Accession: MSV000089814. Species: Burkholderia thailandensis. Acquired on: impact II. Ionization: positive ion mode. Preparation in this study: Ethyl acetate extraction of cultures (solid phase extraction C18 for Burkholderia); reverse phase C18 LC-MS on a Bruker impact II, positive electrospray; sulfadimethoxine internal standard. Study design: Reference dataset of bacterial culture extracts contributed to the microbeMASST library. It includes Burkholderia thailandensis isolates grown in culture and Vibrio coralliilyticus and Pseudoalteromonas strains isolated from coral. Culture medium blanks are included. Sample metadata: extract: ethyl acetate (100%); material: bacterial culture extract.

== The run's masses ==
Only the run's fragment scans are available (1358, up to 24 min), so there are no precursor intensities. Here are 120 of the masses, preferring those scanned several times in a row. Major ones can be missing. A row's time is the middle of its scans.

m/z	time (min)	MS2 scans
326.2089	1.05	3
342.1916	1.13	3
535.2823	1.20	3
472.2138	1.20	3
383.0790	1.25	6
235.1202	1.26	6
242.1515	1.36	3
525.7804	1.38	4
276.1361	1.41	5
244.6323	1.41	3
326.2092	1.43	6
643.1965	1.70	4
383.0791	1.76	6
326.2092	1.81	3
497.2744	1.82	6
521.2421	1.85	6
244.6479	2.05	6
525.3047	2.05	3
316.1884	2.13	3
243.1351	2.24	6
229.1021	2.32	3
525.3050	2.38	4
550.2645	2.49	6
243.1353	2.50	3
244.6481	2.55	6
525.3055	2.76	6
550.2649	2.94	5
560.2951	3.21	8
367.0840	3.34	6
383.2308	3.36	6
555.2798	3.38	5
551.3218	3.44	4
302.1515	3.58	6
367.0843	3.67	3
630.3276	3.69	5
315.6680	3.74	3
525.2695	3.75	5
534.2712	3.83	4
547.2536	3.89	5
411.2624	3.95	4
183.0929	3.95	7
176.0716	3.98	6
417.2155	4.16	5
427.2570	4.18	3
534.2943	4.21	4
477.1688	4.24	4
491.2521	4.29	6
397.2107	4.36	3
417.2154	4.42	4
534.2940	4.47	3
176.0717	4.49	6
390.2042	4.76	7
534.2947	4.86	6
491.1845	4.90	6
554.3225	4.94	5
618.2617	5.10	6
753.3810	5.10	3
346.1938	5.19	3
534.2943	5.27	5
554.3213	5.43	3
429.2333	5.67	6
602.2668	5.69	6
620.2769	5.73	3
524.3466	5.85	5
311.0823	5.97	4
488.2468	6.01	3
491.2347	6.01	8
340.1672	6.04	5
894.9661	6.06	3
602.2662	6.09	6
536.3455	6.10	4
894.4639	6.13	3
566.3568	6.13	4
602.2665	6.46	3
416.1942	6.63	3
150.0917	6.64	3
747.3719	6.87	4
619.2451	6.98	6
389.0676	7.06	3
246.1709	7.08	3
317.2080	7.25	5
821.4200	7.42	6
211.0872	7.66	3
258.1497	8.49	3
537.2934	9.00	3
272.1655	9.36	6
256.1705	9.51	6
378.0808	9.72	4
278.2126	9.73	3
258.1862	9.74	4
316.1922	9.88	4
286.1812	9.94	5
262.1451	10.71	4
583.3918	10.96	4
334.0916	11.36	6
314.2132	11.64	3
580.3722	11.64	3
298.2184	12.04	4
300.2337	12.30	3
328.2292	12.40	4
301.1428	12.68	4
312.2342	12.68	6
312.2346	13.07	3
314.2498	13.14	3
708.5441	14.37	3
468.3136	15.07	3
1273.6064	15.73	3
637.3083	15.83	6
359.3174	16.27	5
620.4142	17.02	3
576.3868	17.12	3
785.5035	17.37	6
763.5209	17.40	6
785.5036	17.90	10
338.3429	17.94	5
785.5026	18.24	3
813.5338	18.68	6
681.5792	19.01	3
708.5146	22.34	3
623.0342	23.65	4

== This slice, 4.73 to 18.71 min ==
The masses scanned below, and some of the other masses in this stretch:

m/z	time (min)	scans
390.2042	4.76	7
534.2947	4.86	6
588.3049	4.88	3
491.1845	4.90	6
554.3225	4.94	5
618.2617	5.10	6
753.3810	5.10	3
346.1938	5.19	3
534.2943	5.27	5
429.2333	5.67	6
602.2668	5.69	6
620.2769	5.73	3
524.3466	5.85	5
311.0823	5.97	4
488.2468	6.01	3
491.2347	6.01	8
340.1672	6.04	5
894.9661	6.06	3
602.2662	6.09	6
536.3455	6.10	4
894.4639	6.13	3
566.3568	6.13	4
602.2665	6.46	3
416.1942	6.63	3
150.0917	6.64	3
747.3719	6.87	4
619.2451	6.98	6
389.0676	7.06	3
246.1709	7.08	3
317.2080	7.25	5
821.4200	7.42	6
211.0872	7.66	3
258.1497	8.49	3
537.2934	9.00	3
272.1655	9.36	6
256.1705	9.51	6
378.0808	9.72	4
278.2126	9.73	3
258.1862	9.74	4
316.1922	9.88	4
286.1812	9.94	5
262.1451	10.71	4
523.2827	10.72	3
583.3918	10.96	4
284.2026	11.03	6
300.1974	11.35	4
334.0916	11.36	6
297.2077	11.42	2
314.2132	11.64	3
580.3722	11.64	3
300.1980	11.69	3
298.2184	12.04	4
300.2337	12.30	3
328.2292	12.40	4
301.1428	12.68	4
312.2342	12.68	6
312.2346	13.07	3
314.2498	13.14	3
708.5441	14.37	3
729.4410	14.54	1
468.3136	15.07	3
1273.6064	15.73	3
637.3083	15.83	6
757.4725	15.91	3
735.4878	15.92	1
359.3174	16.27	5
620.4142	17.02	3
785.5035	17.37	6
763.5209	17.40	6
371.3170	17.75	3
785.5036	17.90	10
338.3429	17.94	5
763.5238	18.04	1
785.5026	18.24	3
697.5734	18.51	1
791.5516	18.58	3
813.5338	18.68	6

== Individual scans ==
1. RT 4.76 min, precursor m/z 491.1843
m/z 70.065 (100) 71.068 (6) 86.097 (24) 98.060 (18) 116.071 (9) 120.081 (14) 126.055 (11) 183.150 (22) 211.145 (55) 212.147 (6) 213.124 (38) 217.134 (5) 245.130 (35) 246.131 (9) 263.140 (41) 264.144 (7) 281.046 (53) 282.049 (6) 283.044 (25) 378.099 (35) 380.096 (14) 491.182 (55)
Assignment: Low-mass fragments fit 120.081 C8H10N+, 116.071 C5H10NO2+, 86.097 C5H12N+, 70.065 C4H8N+.

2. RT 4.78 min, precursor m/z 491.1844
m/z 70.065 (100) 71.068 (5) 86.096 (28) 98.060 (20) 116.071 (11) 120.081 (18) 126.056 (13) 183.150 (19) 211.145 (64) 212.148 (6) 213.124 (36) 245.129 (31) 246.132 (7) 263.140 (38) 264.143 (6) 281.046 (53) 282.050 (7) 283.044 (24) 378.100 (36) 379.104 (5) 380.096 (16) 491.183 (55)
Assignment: Low-mass fragments fit 126.056 C6H8NO2+, 120.081 C8H10N+, 116.071 C5H10NO2+, 98.060 C5H8NO+, 86.096 C5H12N+, 70.065 C4H8N+.

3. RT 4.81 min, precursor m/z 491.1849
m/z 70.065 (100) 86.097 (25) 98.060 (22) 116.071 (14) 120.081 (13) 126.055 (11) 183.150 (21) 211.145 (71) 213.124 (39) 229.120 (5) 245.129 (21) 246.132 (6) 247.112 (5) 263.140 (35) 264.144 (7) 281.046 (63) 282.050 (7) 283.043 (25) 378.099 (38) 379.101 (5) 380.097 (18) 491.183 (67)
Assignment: Tentative formulas, best first: C18H32N2NaO12+, score 0.08. Low-mass fragments fit 120.081 C8H10N+, 116.071 C5H10NO2+, 86.097 C5H12N+, 70.065 C4H8N+.

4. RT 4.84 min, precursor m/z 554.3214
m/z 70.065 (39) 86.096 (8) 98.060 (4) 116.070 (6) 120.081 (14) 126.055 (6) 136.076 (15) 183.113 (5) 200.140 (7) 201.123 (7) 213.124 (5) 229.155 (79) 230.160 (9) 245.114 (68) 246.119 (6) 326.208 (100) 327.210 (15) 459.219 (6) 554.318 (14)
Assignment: Likely formula C26H43N5O8 ([M+H]+, ion C26H44N5O8+). A better scan would help confirm this. Confidence 0.74.
Annotated peaks:
m/z 70.065 C4H8N+
m/z 86.096 C5H12N+
m/z 98.060 C5H8NO+
m/z 116.070 C5H10NO2+
m/z 120.081 C8H10N+
m/z 126.055 C6H8NO2+
m/z 136.076 C8H10NO+
m/z 183.113 C9H15N2O2+
m/z 200.140 C9H18N3O2+
m/z 201.123 C9H17N2O3+
m/z 213.124 C10H17N2O3+
m/z 229.155 C11H21N2O3+
m/z 245.114 C10H17N2O5+
m/z 326.208 C16H28N3O4+
m/z 554.318 C26H44N5O8+ precursor

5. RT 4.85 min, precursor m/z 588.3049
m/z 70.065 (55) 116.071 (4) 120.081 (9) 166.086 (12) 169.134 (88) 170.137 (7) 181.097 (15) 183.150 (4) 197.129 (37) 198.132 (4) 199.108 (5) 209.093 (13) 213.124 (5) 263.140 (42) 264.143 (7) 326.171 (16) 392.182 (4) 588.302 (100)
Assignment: [M+H]+ of C29H41N5O8; a weak lead is CC(C)C(NC(=O)C1CCCN1)C(=O)NC(CCC(=O)O)C(=O)N1CCCC1C(=O)NC(Cc1ccccc1)C(=O)O or something close to it. Confidence 0.51.
Annotated peaks:
m/z 70.065 C4H8N+
m/z 116.071 C5H10NO2+
m/z 120.081 C8H10N+
m/z 166.086 C9H12NO2+
m/z 169.134 C9H17N2O+
m/z 181.097 C9H13N2O2+
m/z 183.150 C10H19N2O+
m/z 197.129 C10H17N2O2+
m/z 199.108 C9H15N2O3+
m/z 209.093 C10H13N2O3+
m/z 213.124 C10H17N2O3+
m/z 263.140 C14H19N2O3+
m/z 326.171 C15H24N3O5+
m/z 392.182 C19H26N3O6+ (C10H16N2O2 lost)
m/z 588.302 C29H42N5O8+ precursor

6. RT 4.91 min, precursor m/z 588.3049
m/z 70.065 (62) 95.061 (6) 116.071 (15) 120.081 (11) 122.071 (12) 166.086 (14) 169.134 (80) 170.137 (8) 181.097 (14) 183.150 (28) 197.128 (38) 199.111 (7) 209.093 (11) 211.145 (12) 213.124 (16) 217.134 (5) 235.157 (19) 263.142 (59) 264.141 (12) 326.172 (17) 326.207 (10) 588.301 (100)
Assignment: [M+H]+ of C29H41N5O8; a weak lead is CC(C)C(NC(=O)C1CCCN1)C(=O)NC(CCC(=O)O)C(=O)N1CCCC1C(=O)NC(Cc1ccccc1)C(=O)O or something close to it. Confidence 0.50.
Annotated peaks:
m/z 70.065 C4H8N+
m/z 95.061 C5H7N2+
m/z 116.071 C5H10NO2+
m/z 120.081 C8H10N+
m/z 122.071 C6H8N3+
m/z 166.086 C9H12NO2+
m/z 169.134 C9H17N2O+
m/z 181.097 C9H13N2O2+
m/z 183.150 C10H19N2O+
m/z 197.128 C10H17N2O2+
m/z 209.093 C10H13N2O3+
m/z 211.145 C11H19N2O2+
m/z 213.124 C10H17N2O3+
m/z 217.134 C13H17N2O+
m/z 235.157 C14H21NO2+•
m/z 326.172 C15H24N3O5+
m/z 326.207 C16H28N3O4+
m/z 588.301 C29H42N5O8+ precursor

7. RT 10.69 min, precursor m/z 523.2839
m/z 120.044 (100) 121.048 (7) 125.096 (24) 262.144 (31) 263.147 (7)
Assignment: Ion formula probably C30H39N2O6+. Confidence 0.80.
Annotated peaks:
m/z 120.044 C7H6NO+
m/z 125.096 C8H13O+
m/z 262.144 C15H20NO3+

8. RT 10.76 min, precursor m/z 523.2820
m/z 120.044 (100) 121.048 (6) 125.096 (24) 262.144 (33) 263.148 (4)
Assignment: Ion formula probably C30H39N2O6+. Confidence 0.80.
Annotated peaks:
m/z 120.044 C7H6NO+
m/z 125.096 C8H13O+
m/z 262.144 C15H20NO3+

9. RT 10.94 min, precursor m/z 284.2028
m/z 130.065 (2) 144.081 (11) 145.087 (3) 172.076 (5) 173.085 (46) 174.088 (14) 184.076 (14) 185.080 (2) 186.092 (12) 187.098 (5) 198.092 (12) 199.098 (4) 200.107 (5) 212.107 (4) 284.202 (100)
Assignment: Tentative formulas, best first: C19H26NO+, score 0.82. The first would be C19H25NO as [M+H]+. Assuming C19H26NO+: peaks explained: 212.107 C14H14NO+, 200.107 C13H14NO+, 198.092 C13H12NO+, 186.092 C12H12NO+, 184.076 C12H10NO+, 172.076 C11H10NO+, 144.081 C10H10N+, 130.065 C9H8N+.

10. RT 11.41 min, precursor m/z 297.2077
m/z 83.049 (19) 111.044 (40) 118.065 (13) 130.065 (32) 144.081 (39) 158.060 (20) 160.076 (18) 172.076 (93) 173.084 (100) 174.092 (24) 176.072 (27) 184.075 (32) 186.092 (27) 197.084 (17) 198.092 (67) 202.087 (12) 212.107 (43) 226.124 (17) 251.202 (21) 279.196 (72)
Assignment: Losses from the precursor: H2O to 279.196, CH2O2 to 251.202. Low-mass fragments fit 144.081 C10H10N+, 130.065 C9H8N+, 118.065 C8H8N+, 111.044 C6H7O2+.

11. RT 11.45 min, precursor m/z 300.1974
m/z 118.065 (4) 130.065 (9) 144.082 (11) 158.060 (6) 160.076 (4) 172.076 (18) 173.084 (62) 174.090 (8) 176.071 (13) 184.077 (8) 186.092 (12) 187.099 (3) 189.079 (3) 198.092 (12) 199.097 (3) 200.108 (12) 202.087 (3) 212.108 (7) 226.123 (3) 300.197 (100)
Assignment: [M+H]+ of C19H25NO2; best candidate, uncertain: 1-hydroxy-3-methyl-2-[(E)-non-2-enyl]quinolin-4-one, CCCCCCC=CCc1c(C)c(=O)c2ccccc2n1O. Confidence 0.58.
Annotated peaks:
m/z 118.065 C8H8N+ (C11H18O2 lost)
m/z 130.065 C9H8N+ (C10H18O2 lost)
m/z 144.082 C10H10N+ (C9H16O2 lost)
m/z 158.060 C10H8NO+ (C9H18O lost)
m/z 160.076 C10H10NO+ (C9H16O lost)
m/z 172.076 C11H10NO+ (C8H16O lost)
m/z 173.084 C11H11NO+•
m/z 176.071 C10H10NO2+ (C9H16 lost)
m/z 184.077 C12H10NO+ (C7H16O lost)
m/z 186.092 C12H12NO+ (C7H14O lost)
m/z 198.092 C13H12NO+ (C6H14O lost)
m/z 200.108 C13H14NO+ (C6H12O lost)
m/z 202.087 C12H12NO2+ (C7H14 lost)
m/z 212.108 C14H14NO+ (C5H12O lost)
m/z 226.123 C15H16NO+ (C4H10O lost)
m/z 300.197 C19H26NO2+ precursor
Possible structures for C19H25NO2 [M+H]+ (probability):
1-hydroxy-3-methyl-2-[(E)-non-2-enyl]quinolin-4-one, CCCCCCC=CCc1c(C)c(=O)c2ccccc2n1O 58%
other 42%

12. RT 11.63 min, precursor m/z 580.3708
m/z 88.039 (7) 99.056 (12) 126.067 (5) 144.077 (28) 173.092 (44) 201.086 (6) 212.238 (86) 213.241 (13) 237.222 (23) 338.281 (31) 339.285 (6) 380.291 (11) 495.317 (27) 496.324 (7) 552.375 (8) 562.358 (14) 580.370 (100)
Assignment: Tentative formulas, best first: C29H50N5O7+, score 0.39. Losses from the precursor: H2O to 562.358. Low-mass fragments fit 99.056 C4H7N2O+, 88.039 C3H6NO2+.

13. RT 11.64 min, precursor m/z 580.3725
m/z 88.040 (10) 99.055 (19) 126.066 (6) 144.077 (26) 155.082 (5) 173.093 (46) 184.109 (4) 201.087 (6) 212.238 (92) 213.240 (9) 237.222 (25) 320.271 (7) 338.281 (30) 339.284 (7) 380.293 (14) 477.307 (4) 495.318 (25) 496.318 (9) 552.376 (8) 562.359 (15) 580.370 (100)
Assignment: Tentative formulas, best first: C29H50N5O7+, score 0.76. The first would be C29H49N5O7 as [M+H]+. Assuming C29H50N5O7+: fragment formulas: 562.359 C29H48N5O6+, 552.376 C28H50N5O6+, 495.318 C25H43N4O6+, 477.307 C25H41N4O5+, 338.281 C19H36N3O2+, 320.271 C19H34N3O+, 237.222 C16H29O+, 212.238 C14H30N+, 201.087 C8H13N2O4+, 184.109 C8H14N3O2+, 173.093 C7H13N2O3+, 155.082 C7H11N2O2+, 144.077 C5H10N3O2+, 126.066 C5H8N3O+, 99.055 C4H7N2O+, 88.040 C3H6NO2+. Losses from the precursor: H2O to 562.359.

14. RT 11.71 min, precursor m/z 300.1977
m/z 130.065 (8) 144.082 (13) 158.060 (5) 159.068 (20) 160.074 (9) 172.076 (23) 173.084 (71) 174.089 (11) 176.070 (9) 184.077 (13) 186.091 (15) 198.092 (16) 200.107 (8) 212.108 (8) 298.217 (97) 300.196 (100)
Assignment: Likely formula C19H25NO2 ([M+H]+, ion C19H26NO2+). Confidence 0.99.
Annotated peaks:
m/z 130.065 C9H8N+ (C10H18O2 lost)
m/z 158.060 C10H8NO+ (C9H18O lost)
m/z 159.068 C10H9NO+•
m/z 172.076 C11H10NO+ (C8H16O lost)
m/z 173.084 C11H11NO+•
m/z 176.070 C10H10NO2+ (C9H16 lost)
m/z 186.091 C12H12NO+ (C7H14O lost)
m/z 198.092 C13H12NO+ (C6H14O lost)
m/z 200.107 C13H14NO+ (C6H12O lost)
m/z 212.108 C14H14NO+ (C5H12O lost)
m/z 300.196 C19H26NO2+ precursor
Possible structures for C19H25NO2 [M+H]+ (probability):
1-hydroxy-3-methyl-2-[(E)-non-2-enyl]quinolin-4-one, CCCCCCC=CCc1c(C)c(=O)c2ccccc2n1O 34%
other 66%

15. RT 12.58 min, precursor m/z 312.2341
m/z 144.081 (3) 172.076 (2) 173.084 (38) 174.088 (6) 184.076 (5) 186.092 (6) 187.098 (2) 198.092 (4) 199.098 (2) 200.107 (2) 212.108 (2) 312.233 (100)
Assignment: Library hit: C(CCCC)CCCC=CCc1[nH]c2ccccc2c(=O)c1C; C21H29NO; [M+H]+. Branching and double-bond position are not determined by this spectrum.
Annotated peaks:
m/z 144.081 C10H10N+ (C11H20O lost)
m/z 172.076 C11H10NO+ (C10H20 lost)
m/z 173.084 C11H11NO+•
m/z 184.076 C12H10NO+ (C9H20 lost)
m/z 186.092 C12H12NO+ (C9H18 lost)
m/z 198.092 C13H12NO+ (C8H18 lost)
m/z 200.107 C13H14NO+ (C8H16 lost)
m/z 212.108 C14H14NO+ (C7H16 lost)
m/z 312.233 C21H30NO+ precursor

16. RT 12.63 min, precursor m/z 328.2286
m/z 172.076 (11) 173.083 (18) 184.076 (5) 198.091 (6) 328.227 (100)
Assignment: Likely formula C21H29NO2 ([M+H]+, ion C21H30NO2+). Confidence 0.76.
Annotated peaks:
m/z 172.076 C11H10NO+ (C10H20O lost)
m/z 173.083 C11H11NO+•
m/z 184.076 C12H10NO+ (C9H20O lost)
m/z 198.091 C13H12NO+ (C8H18O lost)
m/z 328.227 C21H30NO2+ precursor
Possible structures for C21H29NO2 [M+H]+ (probability):
CC(=CCc1c(C)c(=O)c2ccccc2n1C)CCC(O)C(C)C 13%
CCCCCCC1CC1CCC(O)c1cc(=O)c2ccccc2[nH]1 (in silico) 3%
other 84%

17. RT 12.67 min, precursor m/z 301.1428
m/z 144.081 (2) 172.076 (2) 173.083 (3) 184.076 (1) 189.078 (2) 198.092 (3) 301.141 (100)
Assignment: Likely calcium adduct ion: CaC10H26N2O4Na+. Confidence 0.57.

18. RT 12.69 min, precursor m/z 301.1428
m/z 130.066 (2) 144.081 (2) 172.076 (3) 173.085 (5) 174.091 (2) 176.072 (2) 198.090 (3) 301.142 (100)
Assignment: Likely calcium adduct ion: CaC10H26N2O4Na+. Confidence 0.57.

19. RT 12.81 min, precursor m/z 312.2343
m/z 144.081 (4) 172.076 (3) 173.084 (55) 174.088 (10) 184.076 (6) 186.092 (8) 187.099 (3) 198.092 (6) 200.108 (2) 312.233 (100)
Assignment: [M+H]+ of C21H29NO; a weak lead is CCCCCCCCC=CCc1[nH]c2ccccc2c(=O)c1C or something close to it. Confidence 0.56.
Annotated peaks:
m/z 144.081 C10H10N+ (C11H20O lost)
m/z 172.076 C11H10NO+ (C10H20 lost)
m/z 173.084 C11H11NO+•
m/z 184.076 C12H10NO+ (C9H20 lost)
m/z 186.092 C12H12NO+ (C9H18 lost)
m/z 198.092 C13H12NO+ (C8H18 lost)
m/z 200.108 C13H14NO+ (C8H16 lost)
m/z 312.233 C21H30NO+ precursor

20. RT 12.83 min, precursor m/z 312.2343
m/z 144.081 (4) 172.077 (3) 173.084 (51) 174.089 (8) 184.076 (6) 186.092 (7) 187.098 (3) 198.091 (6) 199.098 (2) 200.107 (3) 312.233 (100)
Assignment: [M+H]+ of C21H29NO; a weak lead is CCCCCCCCC=CCc1[nH]c2ccccc2c(=O)c1C or something close to it. Confidence 0.56. Likely class: Quinolines and derivatives.
Annotated peaks:
m/z 144.081 C10H10N+ (C11H20O lost)
m/z 172.077 C11H10NO+ (C10H20 lost)
m/z 173.084 C11H11NO+•
m/z 184.076 C12H10NO+ (C9H20 lost)
m/z 186.092 C12H12NO+ (C9H18 lost)
m/z 198.091 C13H12NO+ (C8H18 lost)
m/z 200.107 C13H14NO+ (C8H16 lost)
m/z 312.233 C21H30NO+ precursor

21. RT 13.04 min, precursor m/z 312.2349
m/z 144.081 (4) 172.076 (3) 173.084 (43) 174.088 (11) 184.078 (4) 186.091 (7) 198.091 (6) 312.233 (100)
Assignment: [M+H]+ of C21H29NO; a weak lead is CCCCCCCCC=CCc1[nH]c2ccccc2c(=O)c1C or something close to it. Confidence 0.56.
Annotated peaks:
m/z 144.081 C10H10N+ (C11H20O lost)
m/z 172.076 C11H10NO+ (C10H20 lost)
m/z 173.084 C11H11NO+•
m/z 186.091 C12H12NO+ (C9H18 lost)
m/z 198.091 C13H12NO+ (C8H18 lost)
m/z 312.233 C21H30NO+ precursor

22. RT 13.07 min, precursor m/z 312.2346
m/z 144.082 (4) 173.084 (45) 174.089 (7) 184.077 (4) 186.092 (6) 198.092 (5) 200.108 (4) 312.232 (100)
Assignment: [M+H]+ of C21H29NO; a weak lead is CCCCCCCCC=CCc1[nH]c2ccccc2c(=O)c1C or something close to it. Confidence 0.56.
Annotated peaks:
m/z 144.082 C10H10N+ (C11H20O lost)
m/z 173.084 C11H11NO+•
m/z 186.092 C12H12NO+ (C9H18 lost)
m/z 198.092 C13H12NO+ (C8H18 lost)
m/z 200.108 C13H14NO+ (C8H16 lost)
m/z 312.232 C21H30NO+ precursor

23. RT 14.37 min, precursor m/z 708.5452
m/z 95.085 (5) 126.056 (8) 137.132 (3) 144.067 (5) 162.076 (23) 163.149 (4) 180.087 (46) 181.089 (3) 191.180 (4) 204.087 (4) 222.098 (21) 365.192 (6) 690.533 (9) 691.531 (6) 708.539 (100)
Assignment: Bacteriohopanetetrol carbapseudopentose ether, C41H73NO8, [M+H]+, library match (level 2). SMILES CC1(C)CCCC2(C)C1CCC1(C)C2CCC2C3(C)CCC(C(C)CCC(O)C(O)C(O)COC4C(N)C(O)C(O)C4(O)CO)C3CCC21C.
Annotated peaks:
m/z 95.085 C7H11+
m/z 137.132 C10H17+
m/z 162.076 C6H12NO4+ (*C1C(N)C(O)C(O)C1(O)CO)
m/z 163.149 C12H19+
m/z 180.087 C6H14NO5+ (*OC1C(N)C(O)C(O)C1(O)CO)
m/z 191.180 C14H23+
m/z 204.087 C8H14NO5+
m/z 222.098 C8H16NO6+ (*C(O)COC1C(N)C(O)C(O)C1(O)CO)
m/z 690.533 C41H72NO7+ (H2O lost)
m/z 708.539 C41H74NO8+ precursor

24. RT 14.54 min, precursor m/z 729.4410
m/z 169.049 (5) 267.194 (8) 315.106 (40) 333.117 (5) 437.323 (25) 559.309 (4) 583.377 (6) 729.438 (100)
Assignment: Likely formula C36H66O13 ([M+Na]+, ion C36H66NaO13+). Confidence 0.98.
Annotated peaks:
m/z 267.194 C14H28NaO3+
m/z 315.106 C12H20NaO8+
m/z 437.323 C24H46NaO5+
m/z 729.438 C36H66NaO13+ precursor
Possible structures for C36H66O13 [M+Na]+ (probability):
CCCCCCCCCCCC(CC(=O)OC(CCCCCCC)CC(=O)O)OC1OC(C)C(O)C(O)C1OC1OC(C)C(O)C(O)C1O (in silico) 19%
other 81%

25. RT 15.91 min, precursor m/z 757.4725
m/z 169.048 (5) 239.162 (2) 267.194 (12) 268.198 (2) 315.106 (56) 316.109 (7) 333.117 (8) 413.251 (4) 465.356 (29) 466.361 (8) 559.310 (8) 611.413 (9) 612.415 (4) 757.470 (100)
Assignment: Likely formula C38H70O13 ([M+Na]+, ion C38H70NaO13+). Confidence 0.99.
Annotated peaks:
m/z 169.048 C6H10NaO4+
m/z 239.162 C12H24NaO3+
m/z 413.251 C20H38NaO7+
m/z 611.413 C32H60NaO9+ (C6H10O4 lost)
m/z 757.470 C38H70NaO13+ precursor
Possible structures for C38H70O13 [M+Na]+ (probability):
CCCCCCCCCCCC(CC(=O)OC(CCCCCCCCC)CC(=O)O)OC1OC(C)C(O)C(O)C1OC1OC(C)C(O)C(O)C1O (in silico) 21%
other 79%

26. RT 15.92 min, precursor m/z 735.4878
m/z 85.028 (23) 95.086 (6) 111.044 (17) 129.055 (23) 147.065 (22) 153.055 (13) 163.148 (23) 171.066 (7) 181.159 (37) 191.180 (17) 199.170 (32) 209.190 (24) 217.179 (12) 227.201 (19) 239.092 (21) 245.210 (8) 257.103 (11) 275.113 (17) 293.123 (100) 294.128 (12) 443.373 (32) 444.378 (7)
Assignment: Comes out with scan 25, and together they fit one molecule, C38H70O13, as [M+Na]+ there and [M+H]+ here. The ion is then C38H71O13+.
Annotated peaks:
m/z 85.028 C4H5O2+
m/z 95.086 C7H11+
m/z 111.044 C6H7O2+
m/z 129.055 C6H9O3+
m/z 147.065 C6H11O4+
m/z 153.055 C8H9O3+
m/z 163.148 C12H19+
m/z 171.066 C8H11O4+
m/z 181.159 C12H21O+
m/z 191.180 C14H23+
m/z 199.170 C12H23O2+
m/z 209.190 C14H25O+
m/z 217.179 C12H25O3+
m/z 227.201 C14H27O2+
m/z 239.092 C12H15O5+
m/z 245.210 C14H29O3+
m/z 257.103 C12H17O6+
m/z 275.113 C12H19O7+
m/z 293.123 C12H21O8+
m/z 443.373 C26H51O5+
Possible structures for C38H70O13 [M+H]+ (probability):
CCCCCCCCCCCC(CC(=O)OC(CCCCCCCCC)CC(=O)O)OC1OC(C)C(O)C(O)C1OC1OC(C)C(O)C(O)C1O (in silico) 12%
CCCCCCCCCCCC(CC(=O)O)OC(=O)CC(CCCCCCCCC)OC1OC(C)C(O)C(O)C1OC1OC(C)C(O)C(O)C1O (in silico) 6%
other 82%

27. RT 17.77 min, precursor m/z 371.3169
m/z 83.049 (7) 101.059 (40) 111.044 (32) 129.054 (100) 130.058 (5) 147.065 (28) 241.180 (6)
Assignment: Di(2-ethylhexyl) adipate, C22H42O4, [M+H]+, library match (level 2). SMILES CCCCC(CC)COC(=O)CCCCC(=O)OCC(CC)CCCC.
Annotated peaks:
m/z 83.049 C5H7O+
m/z 101.059 C5H9O2+
m/z 111.044 C6H7O2+
m/z 129.054 C6H9O3+
m/z 147.065 C6H11O4+
m/z 241.180 C14H25O3+ (*C(=O)CCCCC(=O)OCC(CC)CCCC)

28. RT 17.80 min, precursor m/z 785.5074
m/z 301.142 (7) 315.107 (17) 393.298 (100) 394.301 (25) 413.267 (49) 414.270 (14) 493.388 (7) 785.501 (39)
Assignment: Likely formula C40H74O13 ([M+Na]+, ion C40H74NaO13+). Confidence 0.99.
Possible structures for C40H74O13 [M+Na]+ (probability):
CCCCCCCCCCCC(CC(=O)O)OC(=O)CC(CCCCCCCCCCC)OC1OC(C)C(O)C(O)C1OC1OC(C)C(O)C(O)C1O 31%
CCCCCCCCCCCC(O)CC(=O)C(C(=O)O)(C(O)CCCCCCCCCCC)C1OC(C)C(O)C(O)C1OC1OC(C)C(O)C(O)C1O 3%
other 66%

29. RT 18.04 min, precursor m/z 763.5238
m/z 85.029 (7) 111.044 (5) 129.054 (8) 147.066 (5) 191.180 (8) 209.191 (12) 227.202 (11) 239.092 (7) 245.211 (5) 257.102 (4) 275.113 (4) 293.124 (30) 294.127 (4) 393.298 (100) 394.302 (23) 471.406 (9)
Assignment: Likely formula C40H74O13 ([M+H]+, ion C40H75O13+). Confidence 0.99.
Annotated peaks:
m/z 85.029 C4H5O2+
m/z 111.044 C6H7O2+
m/z 129.054 C6H9O3+
m/z 147.066 C6H11O4+
m/z 191.180 C14H23+
m/z 209.191 C14H25O+
m/z 227.202 C14H27O2+
m/z 239.092 C12H15O5+
m/z 245.211 C14H29O3+
m/z 257.102 C12H17O6+
m/z 275.113 C12H19O7+
m/z 293.124 C12H21O8+
m/z 393.298 C24H41O4+
m/z 471.406 C28H55O5+
Possible structures for C40H74O13 [M+H]+ (probability):
CCCCCCCCCCCC(CC(=O)O)OC(=O)CC(CCCCCCCCCCC)OC1OC(C)C(O)C(O)C1OC1OC(C)C(O)C(O)C1O 48%
other 52%

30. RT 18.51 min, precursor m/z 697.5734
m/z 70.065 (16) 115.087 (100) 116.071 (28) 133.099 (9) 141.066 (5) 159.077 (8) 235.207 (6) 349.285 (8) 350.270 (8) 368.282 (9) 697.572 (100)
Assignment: Ion formula C40H77N2O7+; adduct and structure open. Confidence 0.97. Likely class: Carboxylic acids and derivatives.
Annotated peaks:
m/z 70.065 C4H8N+
m/z 115.087 C5H11N2O+
m/z 116.071 C5H10NO2+
m/z 141.066 C6H9N2O2+
m/z 159.077 C6H11N2O3+
m/z 235.207 C16H27O+
m/z 349.285 C21H37N2O2+
m/z 350.270 C21H36NO3+
m/z 697.572 C40H77N2O7+ precursor

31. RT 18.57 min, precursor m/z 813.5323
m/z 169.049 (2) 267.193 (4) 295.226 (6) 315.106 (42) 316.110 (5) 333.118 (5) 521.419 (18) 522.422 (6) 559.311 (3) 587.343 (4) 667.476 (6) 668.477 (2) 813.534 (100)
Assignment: Likely formula C42H78O13 ([M+Na]+, ion C42H78NaO13+). Confidence 0.95.
Annotated peaks:
m/z 169.049 C8H9O4+
m/z 267.193 C14H28NaO3+
m/z 667.476 C36H68NaO9+ (C6H10O4 lost)
m/z 813.534 C42H78NaO13+ precursor
Possible structures for C42H78O13 [M+Na]+ (probability):
CCCCCCCCCCCCCC(CC(=O)O)OC(=O)CC(CCCCCCCCCCC)OC1OC(C)C(O)C(O)C1OC1OC(C)C(O)C(O)C1O (in silico) 8%
CCCCCCCCCCCCCC(CC(=O)OC(CCCCCCCCCCC)CC(=O)O)OC1OC(C)C(O)C(O)C1OC1OC(C)C(O)C(O)C1O (in silico) 5%
other 87%

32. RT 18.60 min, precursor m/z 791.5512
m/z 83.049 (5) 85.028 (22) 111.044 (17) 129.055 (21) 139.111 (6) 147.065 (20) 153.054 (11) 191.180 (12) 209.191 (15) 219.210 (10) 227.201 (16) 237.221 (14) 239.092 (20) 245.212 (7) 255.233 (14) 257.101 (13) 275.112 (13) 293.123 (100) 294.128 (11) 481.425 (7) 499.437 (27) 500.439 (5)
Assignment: Likely formula C42H78O13 ([M+H]+, ion C42H79O13+). Confidence 0.97.
Annotated peaks:
m/z 83.049 C5H7O+
m/z 85.028 C4H5O2+
m/z 111.044 C6H7O2+
m/z 129.055 C6H9O3+
m/z 139.111 C9H15O+
m/z 147.065 C6H11O4+
m/z 153.054 C8H9O3+
m/z 191.180 C14H23+
m/z 209.191 C14H25O+
m/z 219.210 C16H27+
m/z 227.201 C14H27O2+
m/z 237.221 C16H29O+
m/z 239.092 C12H15O5+
m/z 245.212 C14H29O3+
m/z 255.233 C16H31O2+
m/z 257.101 C12H17O6+
m/z 275.112 C12H19O7+
m/z 293.123 C12H21O8+
m/z 481.425 C30H57O4+
m/z 499.437 C30H59O5+
Possible structures for C42H78O13 [M+H]+ (probability):
CCCCCCCCCCCCCC(CC(=O)O)OC(=O)CC(CCCCCCCCCCC)OC1OC(C)C(O)C(O)C1OC1OC(C)C(O)C(O)C1O (in silico) 9%
CCCCCCCCCCCCCC(CC(=O)OC(CCCCCCCCCCC)CC(=O)O)OC1OC(C)C(O)C(O)C1OC1OC(C)C(O)C(O)C1O (in silico) 3%
other 88%

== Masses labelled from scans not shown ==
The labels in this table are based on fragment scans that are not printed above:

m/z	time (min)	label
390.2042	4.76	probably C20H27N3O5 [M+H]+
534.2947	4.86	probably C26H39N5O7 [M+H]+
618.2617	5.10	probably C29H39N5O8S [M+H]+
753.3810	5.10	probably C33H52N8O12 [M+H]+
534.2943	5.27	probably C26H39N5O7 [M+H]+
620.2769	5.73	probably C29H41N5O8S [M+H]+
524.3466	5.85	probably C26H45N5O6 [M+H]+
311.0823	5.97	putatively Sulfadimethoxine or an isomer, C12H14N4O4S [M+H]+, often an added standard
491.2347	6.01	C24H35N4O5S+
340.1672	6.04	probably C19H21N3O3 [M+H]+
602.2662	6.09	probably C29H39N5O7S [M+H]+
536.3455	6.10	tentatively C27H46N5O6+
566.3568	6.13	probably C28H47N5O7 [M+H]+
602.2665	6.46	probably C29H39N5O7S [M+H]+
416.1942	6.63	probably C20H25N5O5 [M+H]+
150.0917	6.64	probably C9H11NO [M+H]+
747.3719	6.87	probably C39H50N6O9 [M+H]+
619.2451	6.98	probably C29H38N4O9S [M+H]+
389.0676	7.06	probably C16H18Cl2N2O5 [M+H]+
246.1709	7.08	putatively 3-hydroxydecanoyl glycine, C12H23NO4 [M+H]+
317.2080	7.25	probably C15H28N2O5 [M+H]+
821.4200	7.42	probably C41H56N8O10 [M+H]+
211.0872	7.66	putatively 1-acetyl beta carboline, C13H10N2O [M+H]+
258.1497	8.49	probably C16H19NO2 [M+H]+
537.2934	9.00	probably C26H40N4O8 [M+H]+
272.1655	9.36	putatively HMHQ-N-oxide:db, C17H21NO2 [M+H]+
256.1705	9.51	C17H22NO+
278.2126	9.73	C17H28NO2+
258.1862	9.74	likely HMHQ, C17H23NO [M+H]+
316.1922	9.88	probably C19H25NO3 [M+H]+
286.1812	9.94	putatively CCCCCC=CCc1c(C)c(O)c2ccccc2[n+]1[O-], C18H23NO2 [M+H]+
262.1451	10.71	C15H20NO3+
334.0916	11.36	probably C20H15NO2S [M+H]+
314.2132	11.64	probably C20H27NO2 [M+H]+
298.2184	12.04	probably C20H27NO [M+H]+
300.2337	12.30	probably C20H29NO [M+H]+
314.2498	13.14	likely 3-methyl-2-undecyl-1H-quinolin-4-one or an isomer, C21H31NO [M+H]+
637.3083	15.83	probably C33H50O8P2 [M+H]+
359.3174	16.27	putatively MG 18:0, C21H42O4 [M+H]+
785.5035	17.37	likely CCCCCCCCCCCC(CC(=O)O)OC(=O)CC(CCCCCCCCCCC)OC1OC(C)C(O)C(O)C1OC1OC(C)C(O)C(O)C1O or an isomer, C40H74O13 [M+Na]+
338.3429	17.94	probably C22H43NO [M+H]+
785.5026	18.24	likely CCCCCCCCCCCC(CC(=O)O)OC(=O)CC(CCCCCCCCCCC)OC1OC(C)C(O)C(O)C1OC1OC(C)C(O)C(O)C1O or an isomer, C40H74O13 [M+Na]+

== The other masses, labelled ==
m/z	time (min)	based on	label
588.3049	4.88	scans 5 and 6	tentatively CC(C)C(NC(=O)C1CCCN1)C(=O)NC(CCC(=O)O)C(=O)N1CCCC1C(=O)NC(Cc1ccccc1)C(=O)O or an isomer, C29H41N5O8 [M+H]+
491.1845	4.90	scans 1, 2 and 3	unassigned
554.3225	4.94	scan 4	probably C26H43N5O8 [M+H]+
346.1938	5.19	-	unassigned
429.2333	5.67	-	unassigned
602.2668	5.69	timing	probably [M+H-H2O]+ of the molecule that gives 620.2769 (C29H41N5O8S)
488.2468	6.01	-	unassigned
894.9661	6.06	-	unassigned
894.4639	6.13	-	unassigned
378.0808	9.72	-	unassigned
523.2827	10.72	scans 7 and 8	tentatively C30H39N2O6+
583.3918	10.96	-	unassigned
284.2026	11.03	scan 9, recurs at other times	unassigned (perhaps background, or a peak's tail)
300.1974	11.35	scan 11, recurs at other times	tentatively 1-hydroxy-3-methyl-2-[(E)-non-2-enyl]quinolin-4-one, C19H25NO2 [M+H]+ (perhaps background, or a peak's tail)
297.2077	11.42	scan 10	unassigned
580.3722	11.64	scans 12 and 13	unassigned
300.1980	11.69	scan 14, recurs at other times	probably C19H25NO2 [M+H]+ (perhaps background, or a peak's tail)
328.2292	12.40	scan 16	probably C21H29NO2 [M+H]+
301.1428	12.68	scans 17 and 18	probably a calcium adduct ion
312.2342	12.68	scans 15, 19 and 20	putatively CCCCCCCCC=CCc1[nH]c2ccccc2c(=O)c1C or an isomer, C21H29NO [M+H]+
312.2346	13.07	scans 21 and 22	tentatively CCCCCCCCC=CCc1[nH]c2ccccc2c(=O)c1C or an isomer, C21H29NO [M+H]+
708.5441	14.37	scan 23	putatively Bacteriohopanetetrol carbapseudopentose ether, C41H73NO8 [M+H]+
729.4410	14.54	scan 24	probably C36H66O13 [M+Na]+
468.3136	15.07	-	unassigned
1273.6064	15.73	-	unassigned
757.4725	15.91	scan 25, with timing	probably [M+Na]+ of the molecule that gives 735.4878 (C38H70O13)
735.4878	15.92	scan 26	probably C38H70O13 [M+H]+
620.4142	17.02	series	likely an ethoxylated polymer, in a series with steps of C2H4O
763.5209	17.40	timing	probably [M+H]+ of the molecule that gives 785.5035 (C40H74O13)
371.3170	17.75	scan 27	putatively Di(2-ethylhexyl) adipate, C22H42O4 [M+H]+, usually a lab contaminant
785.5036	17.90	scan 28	probably C40H74O13 [M+Na]+
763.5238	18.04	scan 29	probably C40H74O13 [M+H]+
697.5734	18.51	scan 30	C40H77N2O7+
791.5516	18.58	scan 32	probably C42H78O13 [M+H]+
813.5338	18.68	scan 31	probably C42H78O13 [M+Na]+

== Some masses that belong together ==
- At 5.73 min, 2 masses probably come from one molecule, C29H41N5O8S: 620.2769 [M+H]+ and 602.2668 [M+H-H2O]+.
- At 15.92 min, 2 masses probably come from one molecule, C38H70O13: 735.4878 [M+H]+ and 757.4725 [M+Na]+.
- At 17.37 min, 2 masses probably come from one molecule, likely CCCCCCCCCCCC(CC(=O)O)OC(=O)CC(CCCCCCCCCCC)OC1OC(C)C(O)C(O)C1OC1OC(C)C(O)C(O)C1O or an isomer (C40H74O13): 785.5035 [M+Na]+ and 763.5209 [M+H]+.